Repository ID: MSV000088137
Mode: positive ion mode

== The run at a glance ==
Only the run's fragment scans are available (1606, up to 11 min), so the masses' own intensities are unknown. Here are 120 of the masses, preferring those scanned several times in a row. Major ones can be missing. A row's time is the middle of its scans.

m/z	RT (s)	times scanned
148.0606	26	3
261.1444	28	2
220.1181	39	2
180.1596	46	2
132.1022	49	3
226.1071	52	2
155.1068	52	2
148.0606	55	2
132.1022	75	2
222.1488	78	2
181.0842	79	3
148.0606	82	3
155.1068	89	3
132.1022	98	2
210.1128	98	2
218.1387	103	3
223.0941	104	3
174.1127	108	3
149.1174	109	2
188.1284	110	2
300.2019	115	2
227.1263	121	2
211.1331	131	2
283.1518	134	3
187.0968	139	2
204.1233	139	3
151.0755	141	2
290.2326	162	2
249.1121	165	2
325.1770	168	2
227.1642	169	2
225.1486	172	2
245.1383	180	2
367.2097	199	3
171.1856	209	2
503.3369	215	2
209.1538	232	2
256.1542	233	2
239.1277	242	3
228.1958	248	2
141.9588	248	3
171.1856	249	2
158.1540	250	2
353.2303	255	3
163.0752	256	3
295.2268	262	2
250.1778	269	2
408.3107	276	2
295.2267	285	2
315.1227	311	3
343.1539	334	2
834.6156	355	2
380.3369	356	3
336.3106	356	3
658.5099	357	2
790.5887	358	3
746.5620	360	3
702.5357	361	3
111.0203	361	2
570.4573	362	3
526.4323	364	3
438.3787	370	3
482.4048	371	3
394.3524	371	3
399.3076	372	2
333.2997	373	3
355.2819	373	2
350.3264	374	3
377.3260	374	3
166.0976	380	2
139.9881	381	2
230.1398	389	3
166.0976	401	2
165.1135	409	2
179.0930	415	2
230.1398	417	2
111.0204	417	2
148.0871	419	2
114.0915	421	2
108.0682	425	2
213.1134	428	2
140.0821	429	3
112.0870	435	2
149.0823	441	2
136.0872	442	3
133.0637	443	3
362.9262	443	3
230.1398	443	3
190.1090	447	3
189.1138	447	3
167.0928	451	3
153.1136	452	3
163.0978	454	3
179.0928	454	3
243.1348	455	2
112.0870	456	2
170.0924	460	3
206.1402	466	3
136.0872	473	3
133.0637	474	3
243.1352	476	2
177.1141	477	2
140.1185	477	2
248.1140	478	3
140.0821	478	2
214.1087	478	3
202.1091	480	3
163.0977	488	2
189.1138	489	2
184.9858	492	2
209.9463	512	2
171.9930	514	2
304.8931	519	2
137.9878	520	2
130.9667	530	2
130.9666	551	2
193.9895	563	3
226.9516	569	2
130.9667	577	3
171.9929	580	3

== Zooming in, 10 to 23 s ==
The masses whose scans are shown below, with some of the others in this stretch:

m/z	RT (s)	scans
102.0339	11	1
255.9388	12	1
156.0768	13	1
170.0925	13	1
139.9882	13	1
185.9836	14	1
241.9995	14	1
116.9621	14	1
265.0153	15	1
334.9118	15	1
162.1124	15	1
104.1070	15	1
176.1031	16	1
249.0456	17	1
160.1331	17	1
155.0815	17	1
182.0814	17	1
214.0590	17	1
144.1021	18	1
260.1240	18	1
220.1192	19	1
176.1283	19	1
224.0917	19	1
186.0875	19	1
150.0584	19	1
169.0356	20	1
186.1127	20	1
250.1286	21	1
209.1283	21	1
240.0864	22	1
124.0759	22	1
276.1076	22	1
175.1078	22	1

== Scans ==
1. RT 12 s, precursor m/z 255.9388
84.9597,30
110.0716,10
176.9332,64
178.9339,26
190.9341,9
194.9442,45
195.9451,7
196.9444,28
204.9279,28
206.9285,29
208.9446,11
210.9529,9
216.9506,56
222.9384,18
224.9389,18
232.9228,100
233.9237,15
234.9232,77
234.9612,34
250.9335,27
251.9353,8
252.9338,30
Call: Likely inorganic or metal-containing ion. (p = 0.80)

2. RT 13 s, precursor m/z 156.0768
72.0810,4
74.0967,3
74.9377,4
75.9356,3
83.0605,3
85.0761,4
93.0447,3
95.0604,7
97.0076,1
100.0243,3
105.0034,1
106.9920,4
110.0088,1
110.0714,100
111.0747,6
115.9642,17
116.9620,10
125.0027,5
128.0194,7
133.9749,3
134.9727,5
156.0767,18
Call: Likely histidine, NC(Cc1c[nH]cn1)C(=O)O (C6H9N3O2, [M+H]+). (p = 0.76). Likely class: Carboxylic acids and derivatives. A better scan would help confirm this.
Candidates for C6H9N3O2 [M+H]+, with the chance of each:
0.76 histidine, NC(Cc1c[nH]cn1)C(=O)O
0.24 not listed
Assigned peaks:
85.0761: C4H9N2+ (loss of C2HNO2)
95.0604: C5H7N2+ (loss of CH3NO2)
110.0714: C5H8N3+ histidine immonium
156.0767: C6H10N3O2+ (precursor)

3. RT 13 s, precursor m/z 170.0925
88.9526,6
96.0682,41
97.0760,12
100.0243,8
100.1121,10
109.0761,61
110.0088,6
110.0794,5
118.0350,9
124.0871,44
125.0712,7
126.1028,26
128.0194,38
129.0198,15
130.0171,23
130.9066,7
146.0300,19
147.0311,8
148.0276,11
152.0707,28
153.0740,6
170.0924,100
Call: Tentatively 3-methylhistidine, Cn1cncc1CC(N)C(=O)O (C7H11N3O2, [M+H]+). (p = 0.62).
Candidates for C7H11N3O2 [M+H]+, with the chance of each:
0.62 3-methylhistidine, Cn1cncc1CC(N)C(=O)O
0.03 1-Methyl-L-histidine, Cn1cnc(CC(N)C(=O)O)c1
0.35 not listed
Assigned peaks:
97.0760: C5H9N2+ (loss of C2H3NO2)
109.0761: C6H9N2+ (loss of CH3NO2)
124.0871: C6H10N3+ (loss of CH2O2)
125.0712: C6H9N2O+ (loss of CH3NO)
126.1028: C6H12N3+ (loss of CO2)
170.0924: C7H12N3O2+ (precursor)

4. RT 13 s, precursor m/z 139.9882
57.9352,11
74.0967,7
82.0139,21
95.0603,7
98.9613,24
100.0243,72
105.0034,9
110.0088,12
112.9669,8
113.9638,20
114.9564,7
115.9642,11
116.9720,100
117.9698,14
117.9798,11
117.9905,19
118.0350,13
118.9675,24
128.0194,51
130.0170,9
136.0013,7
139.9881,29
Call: Likely inorganic or metal-containing ion. (p = 0.80)

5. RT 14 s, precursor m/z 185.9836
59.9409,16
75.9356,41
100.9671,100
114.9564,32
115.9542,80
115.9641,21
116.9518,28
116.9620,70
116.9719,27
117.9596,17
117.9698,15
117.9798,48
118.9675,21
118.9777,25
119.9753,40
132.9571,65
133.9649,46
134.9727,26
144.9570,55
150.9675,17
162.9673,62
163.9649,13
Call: Likely inorganic or metal-containing ion. (p = 0.80)

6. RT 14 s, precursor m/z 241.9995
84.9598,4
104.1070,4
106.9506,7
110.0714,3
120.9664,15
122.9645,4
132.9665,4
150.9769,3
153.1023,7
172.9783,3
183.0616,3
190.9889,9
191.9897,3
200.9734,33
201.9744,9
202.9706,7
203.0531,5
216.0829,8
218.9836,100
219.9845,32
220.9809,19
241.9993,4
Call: Likely inorganic or metal-containing ion. (p = 0.80)

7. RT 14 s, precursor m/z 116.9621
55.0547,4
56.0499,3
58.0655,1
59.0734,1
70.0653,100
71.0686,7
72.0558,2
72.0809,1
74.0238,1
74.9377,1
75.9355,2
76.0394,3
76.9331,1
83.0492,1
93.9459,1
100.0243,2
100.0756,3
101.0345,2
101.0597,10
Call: Likely inorganic or metal-containing ion. A better scan would help confirm this. (p = 0.78)

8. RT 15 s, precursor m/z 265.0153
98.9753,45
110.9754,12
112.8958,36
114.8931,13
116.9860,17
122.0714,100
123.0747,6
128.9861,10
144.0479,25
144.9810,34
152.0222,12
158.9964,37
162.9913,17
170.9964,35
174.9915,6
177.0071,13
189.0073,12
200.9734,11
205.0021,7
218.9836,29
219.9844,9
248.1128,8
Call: Probably not a sample metabolite as such: calcium adduct ion, CaC12H10O3Na+. A better scan would help confirm this. (p = 0.72)

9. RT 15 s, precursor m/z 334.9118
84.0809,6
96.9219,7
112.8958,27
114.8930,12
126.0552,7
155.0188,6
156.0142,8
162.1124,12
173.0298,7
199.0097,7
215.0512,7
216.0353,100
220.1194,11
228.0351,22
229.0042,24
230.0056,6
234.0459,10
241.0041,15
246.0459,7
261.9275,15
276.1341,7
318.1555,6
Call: Likely inorganic or metal-containing ion. A better scan would help confirm this. (p = 0.78)

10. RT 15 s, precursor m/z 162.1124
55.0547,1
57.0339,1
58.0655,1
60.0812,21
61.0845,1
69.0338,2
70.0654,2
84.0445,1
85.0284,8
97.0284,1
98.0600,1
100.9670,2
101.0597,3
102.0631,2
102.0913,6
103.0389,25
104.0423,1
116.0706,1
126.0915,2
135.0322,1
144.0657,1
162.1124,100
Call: The ion is C7H16NO3+. (p = 1.00). Likely class: Organonitrogen compounds.
Assigned peaks:
55.0547: C4H7+
60.0812: C3H10N+
69.0338: C4H5O+
70.0654: C4H8N+ (loss of C3H8O3)
84.0445: C4H6NO+
85.0284: C4H5O2+
98.0600: C5H8NO+
101.0597: C5H9O2+ (loss of C2H7NO)
102.0913: C5H12NO+ (loss of C2H4O2)
103.0389: C4H7O3+ (loss of C3H9N)
116.0706: C5H10NO2+ (loss of C2H6O)
126.0915: C7H12NO+ (loss of 2 H2O)
162.1124: C7H16NO3+ (precursor)

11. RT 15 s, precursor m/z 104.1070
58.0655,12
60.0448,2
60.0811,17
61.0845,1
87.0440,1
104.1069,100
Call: Best structure, with high confidence: Choline, C[N+](C)(C)CCO (C5H14NO, [M]+). (p = 0.92). Likely class: Organonitrogen compounds.
Candidates for C5H14NO [M]+, with the chance of each:
0.92 Choline, C[N+](C)(C)CCO
0.08 not listed
Assigned peaks:
58.0655: C3H8N+ dimethyliminium
60.0448: C2H6NO+ (loss of C3H8)
60.0811: C3H10N+ protonated trimethylamine
104.1069: C5H14NO+ (precursor)

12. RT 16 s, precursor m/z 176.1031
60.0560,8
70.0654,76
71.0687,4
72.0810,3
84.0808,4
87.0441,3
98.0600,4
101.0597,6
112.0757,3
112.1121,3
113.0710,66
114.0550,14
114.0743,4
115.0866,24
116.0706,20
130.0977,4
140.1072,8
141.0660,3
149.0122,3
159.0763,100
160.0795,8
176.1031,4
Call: [M+H]+ of Citrulline (C6H13N3O3); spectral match. N(CCCC(N)C(=O)O)C(N)=O No standard was run, so an isomer is possible. Compound class: Organic acids and derivatives / Carboxylic acids and derivatives.
Assigned peaks:
70.0654: C4H8N+
113.0710: C5H9N2O+ (loss of CH5NO2)
114.0550: C5H8NO2+ (loss of CH6N2O)
115.0866: C5H11N2O+ (loss of CH3NO2)
116.0706: C5H10NO2+ (*CCCC(N)C(=O)O)
130.0977: C5H12N3O+ (loss of CH2O2)
141.0660: C6H9N2O2+ (loss of H2O + NH3)
159.0763: C6H11N2O3+ (loss of NH3)
176.1031: C6H14N3O3+ (precursor)

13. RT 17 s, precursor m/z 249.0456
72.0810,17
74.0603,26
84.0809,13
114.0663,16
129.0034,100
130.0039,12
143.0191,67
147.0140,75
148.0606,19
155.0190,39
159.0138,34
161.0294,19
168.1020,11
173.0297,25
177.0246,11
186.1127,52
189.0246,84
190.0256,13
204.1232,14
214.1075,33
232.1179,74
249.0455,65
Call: Neutral losses: C2H4O2 to 189.0246.

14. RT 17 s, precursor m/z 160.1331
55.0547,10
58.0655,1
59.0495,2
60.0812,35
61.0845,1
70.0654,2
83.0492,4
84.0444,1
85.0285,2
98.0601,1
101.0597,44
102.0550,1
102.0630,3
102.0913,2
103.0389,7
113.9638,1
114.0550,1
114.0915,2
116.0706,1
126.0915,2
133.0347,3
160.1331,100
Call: Tentatively (2-hydroxy-4-oxopentyl)-trimethylazanium, CC(=O)CC(O)C[N+](C)(C)C (C8H18NO2, [M]+). (p = 0.55). Likely class: Organonitrogen compounds.
Candidates, with the chance of each:
0.55 (2-hydroxy-4-oxopentyl)-trimethylazanium, CC(=O)CC(O)C[N+](C)(C)C as [M]+
0.04 4-aminovaleric acid betaine, CC(CCC(=O)[O-])[N+](C)(C)C as [M+H]+
0.41 not listed
Assigned peaks:
55.0547: C4H7+
60.0812: C3H10N+
70.0654: C4H8N+ (loss of C4H10O2)
83.0492: C5H7O+
101.0597: C5H9O2+ (loss of C3H9N)
102.0913: C5H12NO+ (loss of C3H6O)
160.1331: C8H18NO2+ (precursor)

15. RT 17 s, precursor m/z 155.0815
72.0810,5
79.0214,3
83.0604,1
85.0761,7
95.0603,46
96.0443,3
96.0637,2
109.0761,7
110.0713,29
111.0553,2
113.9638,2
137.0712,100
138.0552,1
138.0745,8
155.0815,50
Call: Likely formula C7H10N2O2 ([M+H]+, ion C7H11N2O2+). (p = 0.99).
Candidates for C7H10N2O2 [M+H]+, with the chance of each:
0.13 3-(1-methylimidazol-4-yl)propanoic acid, Cn1cnc(CCC(=O)O)c1
0.87 not listed
Assigned peaks:
72.0810: C4H10N+ (loss of C3HNO2)
85.0761: C4H9N2+ (loss of C3H2O2)
95.0603: C5H7N2+ (loss of C2H4O2)
109.0761: C6H9N2+ (loss of CH2O2)
137.0712: C7H9N2O+ (loss of H2O)
155.0815: C7H11N2O2+ (precursor)

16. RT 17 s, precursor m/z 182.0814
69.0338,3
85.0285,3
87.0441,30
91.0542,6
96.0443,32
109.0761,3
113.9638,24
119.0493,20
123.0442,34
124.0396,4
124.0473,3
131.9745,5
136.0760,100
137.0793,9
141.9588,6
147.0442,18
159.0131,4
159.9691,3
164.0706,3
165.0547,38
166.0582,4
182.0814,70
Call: Level 3: C9H11NO3 | [M+H]+ | Tyrosine or isomer | NC(Cc1ccc(O)cc1)C(=O)O. (Organic acids and derivatives > Carboxylic acids and derivatives).
Assigned peaks:
91.0542: C7H7+ (loss of C2H5NO3)
119.0493: C8H7O+ (loss of CH5NO2)
123.0442: C7H7O2+ (loss of C2H5NO)
136.0760: C8H10NO+ (loss of CH2O2)
147.0442: C9H7O2+ (loss of H2O + NH3)
165.0547: C9H9O3+ (loss of NH3)
182.0814: C9H12NO3+ (precursor)

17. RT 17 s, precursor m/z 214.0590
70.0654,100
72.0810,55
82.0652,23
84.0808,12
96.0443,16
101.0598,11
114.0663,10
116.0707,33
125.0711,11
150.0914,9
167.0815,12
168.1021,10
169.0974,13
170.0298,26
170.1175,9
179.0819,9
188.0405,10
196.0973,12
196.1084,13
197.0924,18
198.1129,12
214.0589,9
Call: Comes out with scan 12, and together they fit one molecule, C6H13N3O3, as [M+H]+ there and [M+K]+ here. The ion is then C6H13KN3O3+.
Candidates for C6H13N3O3 [M+K]+, with the chance of each:
0.23 Citrulline, NC(=O)NCCCC(N)C(=O)O
0.77 not listed
Assigned peaks:
70.0654: C4H8N+
72.0810: C4H10N+
82.0652: C5H8N+
84.0808: C5H10N+
96.0443: C5H6NO+
101.0598: C5H9O2+
114.0663: C4H8N3O+ (loss of C2H5KO2)
116.0707: C5H10NO2+ (loss of CH3KN2O)
125.0711: C6H9N2O+
214.0589: C6H13KN3O3+ (precursor)

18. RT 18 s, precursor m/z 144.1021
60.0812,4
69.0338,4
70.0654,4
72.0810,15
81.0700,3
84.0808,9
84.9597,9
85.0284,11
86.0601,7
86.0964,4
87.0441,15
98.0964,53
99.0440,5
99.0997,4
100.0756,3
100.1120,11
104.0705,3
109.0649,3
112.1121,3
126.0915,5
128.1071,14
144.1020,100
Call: The ion is C7H14NO2+. A better scan would help confirm this. (p = 0.98).
Assigned peaks:
60.0812: C3H10N+ (loss of C4H4O2)
69.0338: C4H5O+ (loss of C3H9NO)
70.0654: C4H8N+ (loss of C3H6O2)
72.0810: C4H10N+ (loss of C3H4O2)
81.0700: C6H9+ (loss of CH5NO2)
84.0808: C5H10N+ (loss of C2H4O2)
85.0284: C4H5O2+ (loss of C3H9N)
86.0601: C4H8NO+ (loss of C3H6O)
86.0964: C5H12N+ (loss of C2H2O2)
87.0441: C4H7O2+ (loss of C3H7N)
98.0964: C6H12N+ (loss of CH2O2)
99.0440: C5H7O2+ (loss of C2H7N)
100.0756: C5H10NO+ (loss of C2H4O)
100.1120: C6H14N+ (loss of CO2)
104.0705: C4H10NO2+ (loss of C3H4)
109.0649: C7H9O+ (loss of H2O + NH3)
126.0915: C7H12NO+ (loss of H2O)
144.1020: C7H14NO2+ (precursor)

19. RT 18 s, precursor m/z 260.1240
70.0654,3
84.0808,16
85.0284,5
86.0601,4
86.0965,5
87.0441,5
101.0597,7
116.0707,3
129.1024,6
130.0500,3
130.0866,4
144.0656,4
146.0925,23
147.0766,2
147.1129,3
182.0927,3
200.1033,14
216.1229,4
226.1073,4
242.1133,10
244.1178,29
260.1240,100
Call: Ion formula probably C10H18N3O5+. (p = 0.59).
Assigned peaks:
70.0654: C4H8N+
84.0808: C5H10N+
85.0284: C4H5O2+
86.0601: C4H8NO+
86.0965: C5H12N+
87.0441: C4H7O2+
101.0597: C5H9O2+
116.0707: C5H10NO2+
129.1024: C6H13N2O+
130.0500: C5H8NO3+
130.0866: C6H12NO2+
144.0656: C6H10NO3+
146.0925: C5H12N3O2+
147.0766: C5H11N2O3+
147.1129: C6H15N2O2+
182.0927: C8H12N3O2+ (loss of C2H6O3)
200.1033: C8H14N3O3+ (loss of C2H4O2)
242.1133: C10H16N3O4+ (loss of H2O)
260.1240: C10H18N3O5+ (precursor)

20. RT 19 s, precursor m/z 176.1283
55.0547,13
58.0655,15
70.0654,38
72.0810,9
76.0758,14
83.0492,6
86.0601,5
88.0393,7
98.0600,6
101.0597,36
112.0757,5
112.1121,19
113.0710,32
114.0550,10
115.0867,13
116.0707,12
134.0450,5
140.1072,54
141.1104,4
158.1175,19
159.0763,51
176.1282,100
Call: Likely formula C8H17NO3 ([M+H]+, ion C8H18NO3+). (p = 0.99).
Candidates for C8H17NO3 [M+H]+, with the chance of each:
0.24 5-(2-hydroxypropylamino)pentanoic acid, CC(O)CNCCCCC(=O)O
0.04 5-(3-hydroxypropylamino)pentanoic acid, O=C(O)CCCCNCCCO
0.72 not listed
Assigned peaks:
55.0547: C4H7+
58.0655: C3H8N+
70.0654: C4H8N+
72.0810: C4H10N+
76.0758: C3H10NO+
83.0492: C5H7O+
86.0601: C4H8NO+ (loss of C4H10O2)
88.0393: C3H6NO2+ (loss of C5H12O)
98.0600: C5H8NO+
101.0597: C5H9O2+ (loss of C3H9NO)
112.0757: C6H10NO+
112.1121: C7H14N+ (loss of CH2O2 + H2O)
114.0550: C5H8NO2+
116.0707: C5H10NO2+ (loss of C3H8O)
140.1072: C8H14NO+ (loss of 2 H2O)
158.1175: C8H16NO2+ (loss of H2O)
176.1282: C8H18NO3+ (precursor)

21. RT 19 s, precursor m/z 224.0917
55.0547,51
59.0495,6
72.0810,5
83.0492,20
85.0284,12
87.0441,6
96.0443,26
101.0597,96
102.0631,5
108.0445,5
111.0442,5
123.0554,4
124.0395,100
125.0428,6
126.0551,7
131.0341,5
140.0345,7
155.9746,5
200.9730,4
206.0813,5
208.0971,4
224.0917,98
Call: Likely formula C11H14NO4 ([M]+, ion C11H14NO4+). (p = 0.79).
Candidates for C11H14NO4 [M]+, with the chance of each:
0.16 O=C(O)CCCC[n+]1cccc(C(=O)O)c1 (in silico)
0.84 not listed
Assigned peaks:
55.0547: C4H7+
59.0495: C3H7O+
72.0810: C4H10N+
83.0492: C5H7O+
85.0284: C4H5O2+
87.0441: C4H7O2+
96.0443: C5H6NO+
101.0597: C5H9O2+
108.0445: C6H6NO+
111.0442: C6H7O2+
124.0395: C6H6NO2+
126.0551: C6H8NO2+ (loss of C5H6O2)
131.0341: C5H7O4+ (loss of C6H7N)
140.0345: C6H6NO3+ (loss of C5H8O)
206.0813: C11H12NO3+ (loss of H2O)
224.0917: C11H14NO4+ (precursor)

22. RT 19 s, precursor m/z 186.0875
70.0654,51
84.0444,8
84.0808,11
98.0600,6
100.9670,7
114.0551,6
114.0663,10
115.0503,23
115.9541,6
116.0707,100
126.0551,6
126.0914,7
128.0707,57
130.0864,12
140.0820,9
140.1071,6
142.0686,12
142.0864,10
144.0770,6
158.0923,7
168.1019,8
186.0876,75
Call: Ion formula probably C7H12N3O3+. (p = 0.81).
Candidates for C7H11N3O3 [M+H]+, with the chance of each:
0.11 N=C(N)C(=O)N1CCCC1C(=O)O (in silico)
0.89 not listed
Assigned peaks:
70.0654: C4H8N+
84.0444: C4H6NO+
84.0808: C5H10N+
98.0600: C5H8NO+ (loss of C2H4N2O2)
114.0551: C5H8NO2+ (loss of C2H4N2O)
114.0663: C4H8N3O+ (loss of C3H4O2)
115.0503: C4H7N2O2+ (loss of C3H5NO)
116.0707: C5H10NO2+ (loss of C2H2N2O)
126.0551: C6H8NO2+ (loss of CH4N2O)
128.0707: C6H10NO2+ (loss of CH2N2O)
130.0864: C6H12NO2+ (loss of CN2O)
140.0820: C6H10N3O+ (loss of CH2O2)
144.0770: C5H10N3O2+ (loss of C2H2O)
158.0923: C6H12N3O2+ (loss of CO)
186.0876: C7H12N3O3+ (precursor)

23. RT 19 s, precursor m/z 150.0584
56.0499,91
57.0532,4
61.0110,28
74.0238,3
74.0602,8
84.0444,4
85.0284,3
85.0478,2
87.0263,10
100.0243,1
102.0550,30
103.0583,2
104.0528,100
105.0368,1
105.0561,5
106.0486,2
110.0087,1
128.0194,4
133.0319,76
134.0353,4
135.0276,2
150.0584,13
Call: Level 2: Methionine | C5H11NO2S | [M+H]+ | CSCCC(N)C(=O)O. Compound class: Organic acids and derivatives / Carboxylic acids and derivatives.
Assigned peaks:
56.0499: C3H6N+ (loss of C2H6O2S)
61.0110: C2H5S+ (loss of C3H7NO2)
74.0238: C2H4NO2+ (loss of C3H8S)
74.0602: C3H8NO+ (loss of C2H4OS)
84.0444: C4H6NO+
85.0284: C4H5O2+
87.0263: C4H7S+ (loss of CH5NO2)
102.0550: C4H8NO2+ (loss of CH4S)
104.0528: C4H10NS+ (loss of CH2O2)
105.0368: C4H9OS+ (loss of CH3NO)
133.0319: C5H9O2S+ (loss of NH3)
150.0584: C5H12NO2S+ (precursor)

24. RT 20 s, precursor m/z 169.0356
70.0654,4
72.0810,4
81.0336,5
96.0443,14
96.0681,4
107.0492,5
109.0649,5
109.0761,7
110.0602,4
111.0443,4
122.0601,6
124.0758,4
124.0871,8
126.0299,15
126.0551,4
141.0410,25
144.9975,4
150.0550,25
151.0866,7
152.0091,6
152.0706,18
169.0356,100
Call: Likely formula C5H4N4O3 ([M+H]+, ion C5H5N4O3+).

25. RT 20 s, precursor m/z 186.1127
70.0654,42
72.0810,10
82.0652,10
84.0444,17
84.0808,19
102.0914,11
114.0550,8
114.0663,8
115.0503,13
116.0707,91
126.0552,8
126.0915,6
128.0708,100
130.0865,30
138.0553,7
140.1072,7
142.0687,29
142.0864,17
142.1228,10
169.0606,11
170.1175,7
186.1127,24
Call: The ion is C9H16NO3+. (p = 0.99).
Assigned peaks:
70.0654: C4H8N+
72.0810: C4H10N+
82.0652: C5H8N+
84.0444: C4H6NO+
84.0808: C5H10N+
102.0914: C5H12NO+ (loss of C4H4O2)
114.0550: C5H8NO2+ (loss of C4H8O)
116.0707: C5H10NO2+ (loss of C4H6O)
126.0552: C6H8NO2+ (loss of C3H8O)
126.0915: C7H12NO+ (loss of C2H4O2)
128.0708: C6H10NO2+ (loss of C3H6O)
130.0865: C6H12NO2+ (loss of C3H4O)
138.0553: C7H8NO2+
140.1072: C8H14NO+ (loss of CH2O2)
142.0864: C7H12NO2+ (loss of C2H4O)
142.1228: C8H16NO+ (loss of CO2)
186.1127: C9H16NO3+ (precursor)

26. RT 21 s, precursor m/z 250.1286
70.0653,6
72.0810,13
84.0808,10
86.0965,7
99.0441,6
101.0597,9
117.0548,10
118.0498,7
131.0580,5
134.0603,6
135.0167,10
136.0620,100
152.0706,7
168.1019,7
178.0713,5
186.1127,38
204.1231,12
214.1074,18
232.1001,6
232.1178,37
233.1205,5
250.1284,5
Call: Likely formula C10H19NO6 ([M+H]+, ion C10H20NO6+). (p = 0.90). Likely class: Carboxylic acids and derivatives.
Candidates for C10H19NO6 [M+H]+, with the chance of each:
0.20 CC(C)C(NCC(=O)C(O)C(O)CO)C(=O)O
0.06 CC(C)C(NCC1(O)OCC(O)C1O)C(=O)O (in silico)
0.74 not listed
Assigned peaks:
70.0653: C4H8N+
72.0810: C4H10N+
84.0808: C5H10N+
86.0965: C5H12N+
99.0441: C5H7O2+
101.0597: C5H9O2+
117.0548: C5H9O3+
118.0498: C4H8NO3+
134.0603: C8H8NO+
152.0706: C8H10NO2+
168.1019: C9H14NO2+
178.0713: C6H12NO5+ (loss of C4H8O)
186.1127: C9H16NO3+ (loss of CH2O2 + H2O)
204.1231: C9H18NO4+ (loss of CH2O2)
214.1074: C10H16NO4+ (loss of 2 H2O)
232.1178: C10H18NO5+ (loss of H2O)
250.1284: C10H20NO6+ (precursor)

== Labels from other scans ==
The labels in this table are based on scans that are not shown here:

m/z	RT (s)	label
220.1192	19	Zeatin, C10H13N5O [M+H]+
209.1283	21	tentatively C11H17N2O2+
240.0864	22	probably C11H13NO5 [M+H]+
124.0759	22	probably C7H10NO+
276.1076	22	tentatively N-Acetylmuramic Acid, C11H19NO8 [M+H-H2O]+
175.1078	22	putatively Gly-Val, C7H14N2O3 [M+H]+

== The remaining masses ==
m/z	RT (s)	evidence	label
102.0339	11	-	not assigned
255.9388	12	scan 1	probably an inorganic or metal-containing ion
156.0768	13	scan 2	likely histidine, C6H9N3O2 [M+H]+
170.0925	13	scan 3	tentatively 3-methylhistidine, C7H11N3O2 [M+H]+
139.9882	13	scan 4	probably an inorganic or metal-containing ion
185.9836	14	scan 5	probably an inorganic or metal-containing ion
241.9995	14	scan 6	probably an inorganic or metal-containing ion
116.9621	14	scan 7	probably an inorganic or metal-containing ion
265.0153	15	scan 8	probably a calcium adduct ion
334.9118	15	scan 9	probably an inorganic or metal-containing ion
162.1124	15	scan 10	C7H16NO3+
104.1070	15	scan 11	Choline, C5H14NO [M]+
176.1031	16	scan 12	putatively Citrulline, C6H13N3O3 [M+H]+
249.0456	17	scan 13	not assigned
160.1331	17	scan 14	tentatively (2-hydroxy-4-oxopentyl)-trimethylazanium, C8H18NO2 [M]+
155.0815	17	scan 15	probably C7H10N2O2 [M+H]+
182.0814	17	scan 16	tentatively Tyrosine or an isomer, C9H11NO3 [M+H]+
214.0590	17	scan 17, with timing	probably [M+K]+ of the molecule that gives 176.1031 (putatively Citrulline)
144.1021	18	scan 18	probably C7H14NO2+
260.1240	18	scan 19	tentatively C10H18N3O5+
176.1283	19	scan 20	probably C8H17NO3 [M+H]+
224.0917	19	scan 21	probably C11H14NO4 [M]+
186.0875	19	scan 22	tentatively C7H12N3O3+
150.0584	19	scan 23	putatively Methionine, C5H11NO2S [M+H]+
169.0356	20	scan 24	probably C5H4N4O3 [M+H]+
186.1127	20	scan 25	C9H16NO3+
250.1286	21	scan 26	probably C10H19NO6 [M+H]+

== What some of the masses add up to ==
- At 16 s, 2 masses probably come from one molecule, putatively Citrulline (C6H13N3O3): 176.1031 [M+H]+ and 214.0590 [M+K]+.